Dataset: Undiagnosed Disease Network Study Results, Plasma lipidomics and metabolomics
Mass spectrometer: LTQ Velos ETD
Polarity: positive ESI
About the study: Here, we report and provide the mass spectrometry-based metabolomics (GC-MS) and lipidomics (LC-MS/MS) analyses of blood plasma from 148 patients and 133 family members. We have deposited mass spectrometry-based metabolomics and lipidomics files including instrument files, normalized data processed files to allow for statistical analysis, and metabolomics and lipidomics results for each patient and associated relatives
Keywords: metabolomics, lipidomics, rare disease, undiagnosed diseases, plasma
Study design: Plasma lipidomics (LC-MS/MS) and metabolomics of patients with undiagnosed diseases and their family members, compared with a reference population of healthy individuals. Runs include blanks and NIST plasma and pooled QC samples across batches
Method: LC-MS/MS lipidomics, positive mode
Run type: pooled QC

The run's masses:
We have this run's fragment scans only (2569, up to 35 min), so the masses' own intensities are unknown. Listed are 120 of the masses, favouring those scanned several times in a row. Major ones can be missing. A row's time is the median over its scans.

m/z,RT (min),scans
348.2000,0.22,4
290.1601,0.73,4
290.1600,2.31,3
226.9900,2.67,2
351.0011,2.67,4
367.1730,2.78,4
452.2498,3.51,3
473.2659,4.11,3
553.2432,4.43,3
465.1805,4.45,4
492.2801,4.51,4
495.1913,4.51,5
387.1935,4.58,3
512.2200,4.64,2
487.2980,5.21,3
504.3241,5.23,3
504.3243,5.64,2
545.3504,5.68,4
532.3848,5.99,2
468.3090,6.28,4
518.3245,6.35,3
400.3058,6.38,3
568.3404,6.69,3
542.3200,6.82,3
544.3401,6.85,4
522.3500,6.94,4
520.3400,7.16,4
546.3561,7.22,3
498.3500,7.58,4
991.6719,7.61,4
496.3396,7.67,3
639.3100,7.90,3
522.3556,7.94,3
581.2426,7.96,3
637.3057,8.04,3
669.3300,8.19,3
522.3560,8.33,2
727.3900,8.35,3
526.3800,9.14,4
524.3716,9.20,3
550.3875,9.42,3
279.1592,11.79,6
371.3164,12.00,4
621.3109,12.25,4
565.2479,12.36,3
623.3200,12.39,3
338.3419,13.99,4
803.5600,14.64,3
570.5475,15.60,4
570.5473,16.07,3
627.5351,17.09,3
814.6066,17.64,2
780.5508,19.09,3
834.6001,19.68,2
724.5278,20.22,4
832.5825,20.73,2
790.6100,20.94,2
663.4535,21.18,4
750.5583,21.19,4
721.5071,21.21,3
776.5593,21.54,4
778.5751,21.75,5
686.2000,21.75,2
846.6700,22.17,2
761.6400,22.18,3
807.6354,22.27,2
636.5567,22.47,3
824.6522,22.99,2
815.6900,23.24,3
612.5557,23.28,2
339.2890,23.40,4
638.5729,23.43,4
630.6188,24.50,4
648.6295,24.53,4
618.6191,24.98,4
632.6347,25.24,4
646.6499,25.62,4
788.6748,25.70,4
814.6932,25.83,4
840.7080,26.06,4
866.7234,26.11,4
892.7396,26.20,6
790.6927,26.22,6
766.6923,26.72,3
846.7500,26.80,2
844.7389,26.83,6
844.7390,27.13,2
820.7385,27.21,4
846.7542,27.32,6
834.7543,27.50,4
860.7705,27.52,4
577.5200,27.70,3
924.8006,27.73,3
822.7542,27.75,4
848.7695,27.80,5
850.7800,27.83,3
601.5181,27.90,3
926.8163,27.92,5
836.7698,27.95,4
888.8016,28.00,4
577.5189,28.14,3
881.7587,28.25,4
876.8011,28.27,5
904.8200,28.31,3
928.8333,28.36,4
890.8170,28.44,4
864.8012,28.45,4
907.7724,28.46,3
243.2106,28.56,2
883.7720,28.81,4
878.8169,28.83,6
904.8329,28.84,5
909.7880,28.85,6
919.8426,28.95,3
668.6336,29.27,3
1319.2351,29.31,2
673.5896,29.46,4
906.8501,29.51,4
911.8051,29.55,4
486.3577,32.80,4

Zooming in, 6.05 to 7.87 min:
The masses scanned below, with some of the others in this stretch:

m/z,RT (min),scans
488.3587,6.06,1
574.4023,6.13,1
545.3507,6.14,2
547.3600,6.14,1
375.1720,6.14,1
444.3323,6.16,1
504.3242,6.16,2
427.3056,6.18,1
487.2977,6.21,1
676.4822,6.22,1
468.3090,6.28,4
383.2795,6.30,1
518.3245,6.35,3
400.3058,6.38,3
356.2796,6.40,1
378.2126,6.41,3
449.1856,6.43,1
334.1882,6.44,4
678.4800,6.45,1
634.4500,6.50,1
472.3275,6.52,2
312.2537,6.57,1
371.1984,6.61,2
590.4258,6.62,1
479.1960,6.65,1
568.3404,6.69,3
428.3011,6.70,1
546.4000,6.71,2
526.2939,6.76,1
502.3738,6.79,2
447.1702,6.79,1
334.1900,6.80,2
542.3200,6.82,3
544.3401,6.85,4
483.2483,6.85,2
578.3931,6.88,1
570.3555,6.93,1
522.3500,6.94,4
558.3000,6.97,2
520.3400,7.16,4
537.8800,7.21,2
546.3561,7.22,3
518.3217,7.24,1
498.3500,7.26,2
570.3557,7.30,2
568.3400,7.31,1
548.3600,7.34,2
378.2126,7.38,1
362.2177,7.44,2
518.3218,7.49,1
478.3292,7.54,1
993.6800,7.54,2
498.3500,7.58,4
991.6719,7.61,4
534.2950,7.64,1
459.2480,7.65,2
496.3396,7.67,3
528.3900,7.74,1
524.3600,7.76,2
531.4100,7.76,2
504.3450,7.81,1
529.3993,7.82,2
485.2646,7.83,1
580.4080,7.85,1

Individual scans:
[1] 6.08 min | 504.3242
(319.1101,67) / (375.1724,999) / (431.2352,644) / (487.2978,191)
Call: Ion formula probably C29H47NO4P+.
Peaks: 319.1101 = C17H20O4P+; 375.1724 = C21H28O4P+; 431.2352 = C25H36O4P+ loss of C4H11N; 487.2978 = C29H44O4P+ loss of NH3
Candidates for C29H43O4P [M+NH4]+, with the chance of each: CC(C)(C)c1cc2c(c(C(C)(C)C)c1)OP(=O)(O)Oc1c(cc(C(C)(C)C)cc1C(C)(C)C)C2 (0.47); something else (0.53)

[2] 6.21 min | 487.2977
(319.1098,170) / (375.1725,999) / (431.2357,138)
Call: [M+H]+ of C29H43O4P; best candidate, uncertain: CC(C)(C)c1cc2c(c(C(C)(C)C)c1)OP(=O)(O)Oc1c(cc(C(C)(C)C)cc1C(C)(C)C)C2. Likely class: Organic phosphoric acids and derivatives.
Peaks: 319.1098 = C17H20O4P+; 375.1725 = C21H28O4P+; 431.2357 = C25H36O4P+ loss of C4H8
Candidates for C29H43O4P [M+H]+, with the chance of each: CC(C)(C)c1cc2c(c(C(C)(C)C)c1)OP(=O)(O)Oc1c(cc(C(C)(C)C)cc1C(C)(C)C)C2 (0.54); CC(C)(C)c1ccc2c(C(C)(C)C)c1Cc1c(C(C)(C)C)ccc(c1C(C)(C)C)OP(=O)(O)O2 (0.04); COP1(=O)Oc2c(cc(C(C)(C)C)cc2C(C)(C)C)-c2cc(C(C)(C)C)cc(C(C)(C)C)c2O1 (0.04); CC(C)(C)c1cc2c(c(C(C)(C)C)c1)Cc1c(cc(C(C)(C)C)cc1C(C)(C)C)OP(=O)(O)O2 (0.04); something else (0.34)

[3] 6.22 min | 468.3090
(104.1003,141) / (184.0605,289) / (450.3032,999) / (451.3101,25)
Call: Ion formula probably C22H47NO7P+.

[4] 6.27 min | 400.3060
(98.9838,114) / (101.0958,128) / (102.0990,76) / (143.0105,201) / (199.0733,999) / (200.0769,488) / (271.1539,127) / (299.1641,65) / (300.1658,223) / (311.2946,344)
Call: Ion formula probably C22H42NO5+. This scan alone may not settle the call. Some main peaks are unassigned, so the spectrum may be mixed.

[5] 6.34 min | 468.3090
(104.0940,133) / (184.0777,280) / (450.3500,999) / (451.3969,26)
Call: The ion is C22H47NO7P+. This scan alone may not settle the call. Some main peaks are unassigned, so the spectrum may be mixed.

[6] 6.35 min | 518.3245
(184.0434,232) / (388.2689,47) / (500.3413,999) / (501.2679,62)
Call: The ion is C26H49NO7P+. This scan alone may not settle the call. Some main peaks are unassigned, so the spectrum may be mixed.

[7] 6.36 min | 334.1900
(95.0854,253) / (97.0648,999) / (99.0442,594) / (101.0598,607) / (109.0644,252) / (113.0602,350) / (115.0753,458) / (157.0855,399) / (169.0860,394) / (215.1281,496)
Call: Low-mass fragments fit 113.0602 C6H9O2+, 101.0598 C5H9O2+, 99.0442 C5H7O2+, 95.0854 C7H11+.

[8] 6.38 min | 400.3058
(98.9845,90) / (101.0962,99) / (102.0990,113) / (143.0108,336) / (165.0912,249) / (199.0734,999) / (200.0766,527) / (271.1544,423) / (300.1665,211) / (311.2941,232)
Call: Ion formula probably C22H42NO5+. This scan alone may not settle the call.

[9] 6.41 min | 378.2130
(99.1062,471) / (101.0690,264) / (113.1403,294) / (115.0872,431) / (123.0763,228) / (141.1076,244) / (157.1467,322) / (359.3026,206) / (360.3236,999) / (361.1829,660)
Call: Ion formula probably C18H28N5O4+.

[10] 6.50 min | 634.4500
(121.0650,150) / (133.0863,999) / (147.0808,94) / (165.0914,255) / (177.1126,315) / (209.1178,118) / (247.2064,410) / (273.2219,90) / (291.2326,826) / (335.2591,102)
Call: [M+NH4]+ of C33H60O10; best candidate, uncertain: Nonoxynol-9, CCCCCCCCCc1ccc(OCCOCCOCCOCCOCCOCCOCCOCCOCCO)cc1. Likely class: Phenol ethers.
Peaks: 121.0650 = C8H9O+; 133.0863 = C6H13O3+; 147.0808 = C10H11O+; 165.0914 = C10H13O2+; 177.1126 = C8H17O4+; 209.1178 = C12H17O3+; 247.2064 = C17H27O+; 273.2219 = C19H29O+; 291.2326 = C19H31O2+; 335.2591 = C21H35O3+
Candidates for C33H60O10 [M+NH4]+, with the chance of each: Nonoxynol-9, CCCCCCCCCc1ccc(OCCOCCOCCOCCOCCOCCOCCOCCOCCO)cc1 (0.52); CCC(C)CCC(CC)c1ccc(OCCOCCOCCOCCOCCOCCOCCOCCOCCO)cc1 (0.07); CCC(C)CC(C)(CC)c1ccc(OCCOCCOCCOCCOCCOCCOCCOCCOCCO)cc1 (0.06); CCCCCCC(C)(C)c1ccc(OCCOCCOCCOCCOCCOCCOCCOCCOCCO)cc1 (0.05); something else (0.30)

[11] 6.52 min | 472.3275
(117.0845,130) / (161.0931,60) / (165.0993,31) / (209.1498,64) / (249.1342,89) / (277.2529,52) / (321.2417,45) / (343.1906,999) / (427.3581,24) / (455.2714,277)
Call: The ion is C25H46NO7+. This scan alone may not settle the call. Some main peaks are unassigned, so the spectrum may be mixed.

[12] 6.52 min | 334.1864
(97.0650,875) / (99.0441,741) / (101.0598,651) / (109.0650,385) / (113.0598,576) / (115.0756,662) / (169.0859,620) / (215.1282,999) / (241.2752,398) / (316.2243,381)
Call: Ion C15H28NO7+, likely [M+NH4]+ of C15H24O7; structure open. This scan alone may not settle the call.
Peaks: 97.0650 = C6H9O+; 99.0441 = C5H7O2+; 101.0598 = C5H9O2+; 109.0650 = C7H9O+; 113.0598 = C6H9O2+; 115.0756 = C6H11O2+; 169.0859 = C9H13O3+; 215.1282 = C11H19O4+

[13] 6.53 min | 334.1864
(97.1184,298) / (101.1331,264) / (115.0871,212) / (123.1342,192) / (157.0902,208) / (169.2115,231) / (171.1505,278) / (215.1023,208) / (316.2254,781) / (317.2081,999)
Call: The ion is C15H28NO7+. This scan alone may not settle the call.

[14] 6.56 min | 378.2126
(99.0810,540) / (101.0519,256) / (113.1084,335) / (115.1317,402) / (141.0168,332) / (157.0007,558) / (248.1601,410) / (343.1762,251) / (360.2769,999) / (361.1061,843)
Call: Losses from the precursor: H2O + NH3 to 343.1762. Low-mass fragments fit 99.0810 C6H11O+.

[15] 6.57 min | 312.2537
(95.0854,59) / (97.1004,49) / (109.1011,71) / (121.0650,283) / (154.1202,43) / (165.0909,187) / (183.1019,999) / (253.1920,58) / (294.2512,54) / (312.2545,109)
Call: [M+NH4]+ of C18H30O3, probably NP-40, CC(C)(C)CC(C)(C)c1ccc(OCCOCCO)cc1.
Peaks: 95.0854 = C7H11+; 97.1004 = C7H13+; 109.1011 = C8H13+; 121.0650 = C8H9O+; 165.0909 = C10H13O2+; 183.1019 = C10H15O3+ (*c1ccc(OCCOCCO)cc1); 312.2545 = C18H34NO3+ precursor
Candidates for C18H30O3 [M+NH4]+, with the chance of each: NP-40, CC(C)(C)CC(C)(C)c1ccc(OCCOCCO)cc1 (0.75); something else (0.25)

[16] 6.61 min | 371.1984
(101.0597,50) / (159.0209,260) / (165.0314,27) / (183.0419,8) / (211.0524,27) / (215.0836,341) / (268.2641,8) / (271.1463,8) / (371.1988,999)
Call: Likely metal adduct ion.

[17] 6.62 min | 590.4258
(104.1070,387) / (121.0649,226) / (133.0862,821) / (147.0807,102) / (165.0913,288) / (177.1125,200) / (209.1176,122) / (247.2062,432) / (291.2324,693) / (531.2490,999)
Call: The ion is C31H60NO9+. Likely class: Phenol ethers.
Peaks: 121.0649 = C8H9O+; 147.0807 = C10H11O+; 165.0913 = C10H13O2+; 209.1176 = C12H17O3+; 247.2062 = C17H27O+; 291.2324 = C19H31O2+

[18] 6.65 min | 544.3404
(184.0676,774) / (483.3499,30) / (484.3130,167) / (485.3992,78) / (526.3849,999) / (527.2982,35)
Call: The ion is C28H51NO7P+. This scan alone may not settle the call. Some main peaks are unassigned, so the spectrum may be mixed.

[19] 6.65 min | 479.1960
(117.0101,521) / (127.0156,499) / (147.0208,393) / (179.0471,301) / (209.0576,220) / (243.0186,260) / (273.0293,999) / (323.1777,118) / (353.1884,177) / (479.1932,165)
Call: Ion C21H37O8P2+, likely [M+H]+ of C21H36O8P2; structure open.
Peaks: 127.0156 = C2H8O4P+; 147.0208 = C5H8O3P+; 179.0471 = C6H12O4P+; 209.0576 = C7H14O5P+; 243.0186 = C6H13O6P2+; 273.0293 = C7H15O7P2+; 323.1777 = C18H28O3P+; 353.1884 = C19H30O4P+; 479.1932 = C21H37O8P2+ precursor
Candidates for C21H36O8P2 [M+H]+, with the chance of each: COP(=O)(OC)OCC1(CO)COP(Oc2ccc(C(C)(C)C)cc2C(C)(C)C)OC1 (in silico) (0.13); something else (0.87)

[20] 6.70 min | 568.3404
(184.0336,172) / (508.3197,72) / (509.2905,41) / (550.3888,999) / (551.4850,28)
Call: The ion is C30H51NO7P+. This scan alone may not settle the call. Some main peaks are unassigned, so the spectrum may be mixed.

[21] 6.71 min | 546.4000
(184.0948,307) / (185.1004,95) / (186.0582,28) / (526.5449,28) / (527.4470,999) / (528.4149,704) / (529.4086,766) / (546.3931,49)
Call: The ion is C29H56NO8+. This scan alone may not settle the call. Some main peaks are unassigned, so the spectrum may be mixed.

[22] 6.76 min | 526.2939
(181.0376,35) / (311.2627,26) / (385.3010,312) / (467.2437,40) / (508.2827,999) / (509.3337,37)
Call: Tentatively Almonertinib, C=CC(=O)Nc1cc(Nc2nccc(-c3cn(C4CC4)c4ccccc34)n2)c(OC)cc1N(C)CCN(C)C or a related isomer (C30H35N7O2, [M+H]+). This scan alone may not settle the call.
Peaks: 467.2437 = C29H31N4O2+ loss of CH5N3; 508.2827 = C30H34N7O+ loss of H2O
Candidates for C30H35N7O2 [M+H]+, with the chance of each: Almonertinib, C=CC(=O)Nc1cc(Nc2nccc(-c3cn(C4CC4)c4ccccc34)n2)c(OC)cc1N(C)CCN(C)C (0.18); something else (0.82)

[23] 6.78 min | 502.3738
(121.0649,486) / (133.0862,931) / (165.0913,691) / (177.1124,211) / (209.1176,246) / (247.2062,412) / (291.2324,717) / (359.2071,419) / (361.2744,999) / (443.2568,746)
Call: The ion is C27H52NO7+.
Peaks: 121.0649 = C8H9O+; 165.0913 = C10H13O2+; 209.1176 = C12H17O3+; 247.2062 = C17H27O+; 359.2071 = C18H31O7+

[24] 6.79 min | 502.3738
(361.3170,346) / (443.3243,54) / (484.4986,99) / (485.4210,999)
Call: The ion is C27H52NO7+. This scan alone may not settle the call.

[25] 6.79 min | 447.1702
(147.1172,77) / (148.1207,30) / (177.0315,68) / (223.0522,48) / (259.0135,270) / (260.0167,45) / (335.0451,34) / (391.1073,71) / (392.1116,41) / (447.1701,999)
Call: Losses from the precursor: C4H8 to 391.1073. Low-mass fragments fit 147.1172 C11H15+.

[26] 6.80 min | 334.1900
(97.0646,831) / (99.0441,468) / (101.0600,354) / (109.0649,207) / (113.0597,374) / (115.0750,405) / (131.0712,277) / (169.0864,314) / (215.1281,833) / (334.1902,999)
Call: Low-mass fragments fit 131.0712 C6H11O3+, 109.0649 C7H9O+, 101.0600 C5H9O2+, 99.0441 C5H7O2+.

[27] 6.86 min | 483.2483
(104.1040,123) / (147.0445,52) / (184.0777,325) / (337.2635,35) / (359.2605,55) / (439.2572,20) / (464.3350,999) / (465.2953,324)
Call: Ion formula probably C23H41NaO7P+. Another ion of the same compound would help confirm this. Some main peaks are unassigned, so the spectrum may be mixed.

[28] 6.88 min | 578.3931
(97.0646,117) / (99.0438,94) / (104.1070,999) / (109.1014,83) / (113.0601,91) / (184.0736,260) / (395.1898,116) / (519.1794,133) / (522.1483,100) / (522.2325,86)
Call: Low-mass fragments fit 113.0601 C6H9O2+, 109.1014 C8H13+, 104.1070 C5H14NO+.

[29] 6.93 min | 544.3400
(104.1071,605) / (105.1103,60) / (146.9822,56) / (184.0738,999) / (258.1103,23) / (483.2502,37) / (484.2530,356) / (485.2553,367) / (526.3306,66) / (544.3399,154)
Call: Probably LPC 20:4, C28H50NO7P, as [M+H]+.
Peaks: 104.1071 = C5H14NO+; 184.0738 = C5H15NO4P+; 526.3306 = C28H49NO6P+ loss of H2O; 544.3399 = C28H51NO7P+ precursor

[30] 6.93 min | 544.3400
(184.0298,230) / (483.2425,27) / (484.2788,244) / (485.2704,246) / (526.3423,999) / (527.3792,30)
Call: The ion is C28H51NO7P+. This scan alone may not settle the call. Some main peaks are unassigned, so the spectrum may be mixed.

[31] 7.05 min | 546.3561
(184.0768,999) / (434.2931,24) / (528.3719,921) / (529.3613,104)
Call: Ion formula probably C28H53NO7P+. Some main peaks are unassigned, so the spectrum may be mixed.

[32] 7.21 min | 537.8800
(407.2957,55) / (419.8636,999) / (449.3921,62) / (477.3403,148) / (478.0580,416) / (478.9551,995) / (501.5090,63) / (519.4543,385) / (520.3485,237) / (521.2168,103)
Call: Likely inorganic or metal-containing ion. This scan alone may not settle the call.

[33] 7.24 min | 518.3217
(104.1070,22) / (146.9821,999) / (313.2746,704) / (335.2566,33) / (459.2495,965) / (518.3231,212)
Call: A weak lead: LPC 16:0, C24H50NO7P, [M+Na]+.
Peaks: 146.9821 = C2H5NaO4P+; 313.2746 = C19H37O3+; 459.2495 = C21H41NaO7P+ loss of C3H9N; 518.3231 = C24H50NNaO7P+ precursor

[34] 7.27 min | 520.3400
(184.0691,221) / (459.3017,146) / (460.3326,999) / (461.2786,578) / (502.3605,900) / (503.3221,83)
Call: Ion formula probably C26H51NO7P+. This scan alone may not settle the call.

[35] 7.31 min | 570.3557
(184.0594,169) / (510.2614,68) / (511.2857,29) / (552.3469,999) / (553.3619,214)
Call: Probably LPC 22:5, C30H52NO7P, as [M+H]+. This scan alone may not settle the call.
Peaks: 552.3469 = C30H51NO6P+ loss of H2O

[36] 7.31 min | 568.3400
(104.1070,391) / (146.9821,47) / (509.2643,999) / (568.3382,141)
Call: Ion C28H52NNaO7P+, likely [M+Na]+ of C28H52NO7P; structure open. Likely class: Glycerophospholipids.
Peaks: 104.1070 = C5H14NO+; 146.9821 = C2H5NaO4P+; 509.2643 = C25H43NaO7P+ loss of C3H9N; 568.3382 = C28H52NNaO7P+ precursor

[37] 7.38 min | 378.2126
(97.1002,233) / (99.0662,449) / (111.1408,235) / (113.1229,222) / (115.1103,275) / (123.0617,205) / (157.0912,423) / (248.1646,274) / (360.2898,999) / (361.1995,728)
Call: Low-mass fragments fit 99.0662 C3H7N4+.

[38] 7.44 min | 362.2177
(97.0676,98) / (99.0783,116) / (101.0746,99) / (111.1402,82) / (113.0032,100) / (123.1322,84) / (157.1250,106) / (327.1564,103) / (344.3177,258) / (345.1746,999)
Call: The ion is C17H32NO7+. This scan alone may not settle the call.

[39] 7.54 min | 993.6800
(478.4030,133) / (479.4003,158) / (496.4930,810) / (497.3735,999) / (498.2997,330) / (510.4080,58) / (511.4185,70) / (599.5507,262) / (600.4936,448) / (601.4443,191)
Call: The ion is C48H101N2O14P2+. The selected precursor is its M+2 isotope peak.

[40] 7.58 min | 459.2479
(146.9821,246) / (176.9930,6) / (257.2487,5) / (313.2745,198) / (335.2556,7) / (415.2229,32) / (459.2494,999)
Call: Tentatively C=COP(=O)(O)OCC(O)COC(=O)CCCCCCCCCCCCCCC or a related isomer (C21H41O7P, [M+Na]+). Likely class: Glycerophospholipids.
Peaks: 146.9821 = C2H5NaO4P+; 313.2745 = C19H37O3+; 459.2494 = C21H41NaO7P+ precursor
Candidates for C21H41O7P [M+Na]+, with the chance of each: C=COP(=O)(O)OCC(O)COC(=O)CCCCCCCCCCCCCCC (0.25); CCCCCCCCCCCCCCCC(=O)OCC(O)COP1(=O)OCCO1 (in silico) (0.10); something else (0.65)

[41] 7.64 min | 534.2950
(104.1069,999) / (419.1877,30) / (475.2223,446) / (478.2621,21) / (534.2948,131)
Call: A weak lead: LPC 16:0, C24H50NO7P, [M+K]+.
Peaks: 104.1069 = C5H14NO+; 475.2223 = C21H41KO7P+ loss of C3H9N; 534.2948 = C24H50KNO7P+ precursor

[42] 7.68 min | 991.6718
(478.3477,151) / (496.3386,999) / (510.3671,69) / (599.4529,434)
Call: Elutes with scan 41, and the two masses fit one molecule, C24H50NO7P, as [M+K]+ there and [2M+H]+ here. The ion is then C48H101N2O14P2+.
Peaks: 478.3477 = C35H44N+; 599.4529 = C34H63O8+

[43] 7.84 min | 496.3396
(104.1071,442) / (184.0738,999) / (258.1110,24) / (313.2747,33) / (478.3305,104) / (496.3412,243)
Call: Elutes with scan 41, and the two masses fit one molecule, C24H50NO7P, as [M+K]+ there and [M+H]+ here. LPC 16:0, C24H50NO7P, [M+H]+; lysophosphatidylcholine by its class-specific fragments.
Peaks: 104.1071 = C5H14NO+; 184.0738 = C5H15NO4P+; 478.3305 = C24H49NO6P+ loss of H2O; 496.3412 = C24H51NO7P+ precursor

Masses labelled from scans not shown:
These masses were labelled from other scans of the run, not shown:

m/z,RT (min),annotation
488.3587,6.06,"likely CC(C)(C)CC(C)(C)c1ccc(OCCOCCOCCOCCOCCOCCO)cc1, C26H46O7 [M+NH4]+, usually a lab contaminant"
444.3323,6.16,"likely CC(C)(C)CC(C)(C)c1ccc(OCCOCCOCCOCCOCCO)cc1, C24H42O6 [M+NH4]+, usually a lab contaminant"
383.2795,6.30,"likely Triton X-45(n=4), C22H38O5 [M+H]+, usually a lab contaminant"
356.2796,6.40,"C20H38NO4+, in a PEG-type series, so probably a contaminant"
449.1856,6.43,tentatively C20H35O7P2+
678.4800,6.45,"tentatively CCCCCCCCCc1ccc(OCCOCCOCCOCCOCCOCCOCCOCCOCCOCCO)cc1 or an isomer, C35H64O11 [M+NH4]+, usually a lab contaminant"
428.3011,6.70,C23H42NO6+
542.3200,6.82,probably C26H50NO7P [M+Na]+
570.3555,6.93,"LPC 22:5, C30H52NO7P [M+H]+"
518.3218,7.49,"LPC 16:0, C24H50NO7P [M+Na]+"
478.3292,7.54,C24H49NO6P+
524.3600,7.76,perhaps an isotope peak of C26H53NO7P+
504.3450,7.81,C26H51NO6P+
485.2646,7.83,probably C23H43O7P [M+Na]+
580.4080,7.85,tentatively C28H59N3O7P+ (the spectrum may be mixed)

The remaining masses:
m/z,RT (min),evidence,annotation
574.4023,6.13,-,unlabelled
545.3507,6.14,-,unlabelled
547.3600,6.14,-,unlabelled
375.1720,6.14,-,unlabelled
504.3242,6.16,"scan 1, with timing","probably [M+NH4]+ of the molecule that gives 487.2977 (C29H43O4P), usually a lab contaminant"
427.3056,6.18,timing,"probably [M+H]+ of the molecule that gives 444.3323 (likely CC(C)(C)CC(C)(C)c1ccc(OCCOCCOCCOCCOCCO)cc1), usually a lab contaminant"
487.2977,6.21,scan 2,"tentatively CC(C)(C)c1cc2c(c(C(C)(C)C)c1)OP(=O)(O)Oc1c(cc(C(C)(C)C)cc1C(C)(C)C)C2, C29H43O4P [M+H]+, usually a lab contaminant"
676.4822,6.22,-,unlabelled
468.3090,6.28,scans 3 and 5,tentatively C22H47NO7P+
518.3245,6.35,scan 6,probably C26H49NO7P+ (the spectrum may be mixed)
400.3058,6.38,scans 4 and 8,"tentatively C22H42NO5+ (the spectrum may be mixed), in a PEG-type series, so probably a contaminant"
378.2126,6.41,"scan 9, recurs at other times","tentatively C18H28N5O4+ (perhaps background, or a peak's tail)"
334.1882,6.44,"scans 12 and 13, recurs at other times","probably C15H24O7 [M+NH4]+ (perhaps background, or a peak's tail)"
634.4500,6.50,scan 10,"tentatively Nonoxynol-9, C33H60O10 [M+NH4]+, usually a lab contaminant"
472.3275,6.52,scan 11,probably C25H46NO7+ (the spectrum may be mixed)
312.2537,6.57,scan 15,"likely NP-40, C18H30O3 [M+NH4]+, usually a lab contaminant"
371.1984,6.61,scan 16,probably a metal adduct ion
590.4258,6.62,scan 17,C31H60NO9+
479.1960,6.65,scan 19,probably C21H36O8P2 [M+H]+
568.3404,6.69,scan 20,probably C30H51NO7P+ (the spectrum may be mixed)
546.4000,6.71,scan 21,probably C29H56NO8+ (the spectrum may be mixed)
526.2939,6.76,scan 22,"tentatively Almonertinib or an isomer, C30H35N7O2 [M+H]+"
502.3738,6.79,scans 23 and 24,C27H52NO7+
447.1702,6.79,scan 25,unlabelled
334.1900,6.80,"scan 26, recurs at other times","unlabelled (perhaps background, or a peak's tail)"
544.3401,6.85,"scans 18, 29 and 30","likely LPC 20:4, C28H50NO7P [M+H]+"
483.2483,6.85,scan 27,tentatively C23H41NaO7P+ (the spectrum may be mixed)
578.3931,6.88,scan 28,unlabelled
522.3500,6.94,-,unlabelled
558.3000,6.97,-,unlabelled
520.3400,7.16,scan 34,tentatively C26H51NO7P+
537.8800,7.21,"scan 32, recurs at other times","probably an inorganic or metal-containing ion (perhaps background, or a peak's tail)"
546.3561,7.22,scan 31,tentatively C28H53NO7P+ (the spectrum may be mixed)
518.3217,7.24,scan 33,"tentatively LPC 16:0, C24H50NO7P [M+Na]+"
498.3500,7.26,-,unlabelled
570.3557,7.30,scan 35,"likely LPC 22:5, C30H52NO7P [M+H]+"
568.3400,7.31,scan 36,probably C28H52NO7P [M+Na]+
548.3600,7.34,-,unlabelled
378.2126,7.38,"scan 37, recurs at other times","unlabelled (perhaps background, or a peak's tail)"
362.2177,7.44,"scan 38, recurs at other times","probably C17H32NO7+ (perhaps background, or a peak's tail)"
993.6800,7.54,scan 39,perhaps an isotope peak of C48H101N2O14P2+
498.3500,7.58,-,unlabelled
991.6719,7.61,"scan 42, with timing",probably [2M+H]+ of the molecule that gives 496.3396 (LPC 16:0)
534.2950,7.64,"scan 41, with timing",probably [M+K]+ of the molecule that gives 496.3396 (LPC 16:0)
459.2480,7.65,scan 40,"tentatively C=COP(=O)(O)OCC(O)COC(=O)CCCCCCCCCCCCCCC or an isomer, C21H41O7P [M+Na]+"
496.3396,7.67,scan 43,"LPC 16:0, C24H50NO7P [M+H]+"
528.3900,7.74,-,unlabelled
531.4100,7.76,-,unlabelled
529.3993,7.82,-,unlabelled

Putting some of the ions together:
- At 6.16 min, 2 masses probably come from one molecule, likely CC(C)(C)CC(C)(C)c1ccc(OCCOCCOCCOCCOCCO)cc1 (C24H42O6), usually a lab contaminant: 444.3323 [M+NH4]+ and 427.3056 [M+H]+.
- At 6.21 min, 2 masses probably come from one molecule, tentatively CC(C)(C)c1cc2c(c(C(C)(C)C)c1)OP(=O)(O)Oc1c(cc(C(C)(C)C)cc1C(C)(C)C)C2 (C29H43O4P), usually a lab contaminant: 487.2977 [M+H]+ and 504.3242 [M+NH4]+.
- At 7.67 min, 3 masses probably come from one molecule, LPC 16:0 (C24H50NO7P): 496.3396 [M+H]+, 534.2950 [M+K]+ and 991.6719 [2M+H]+.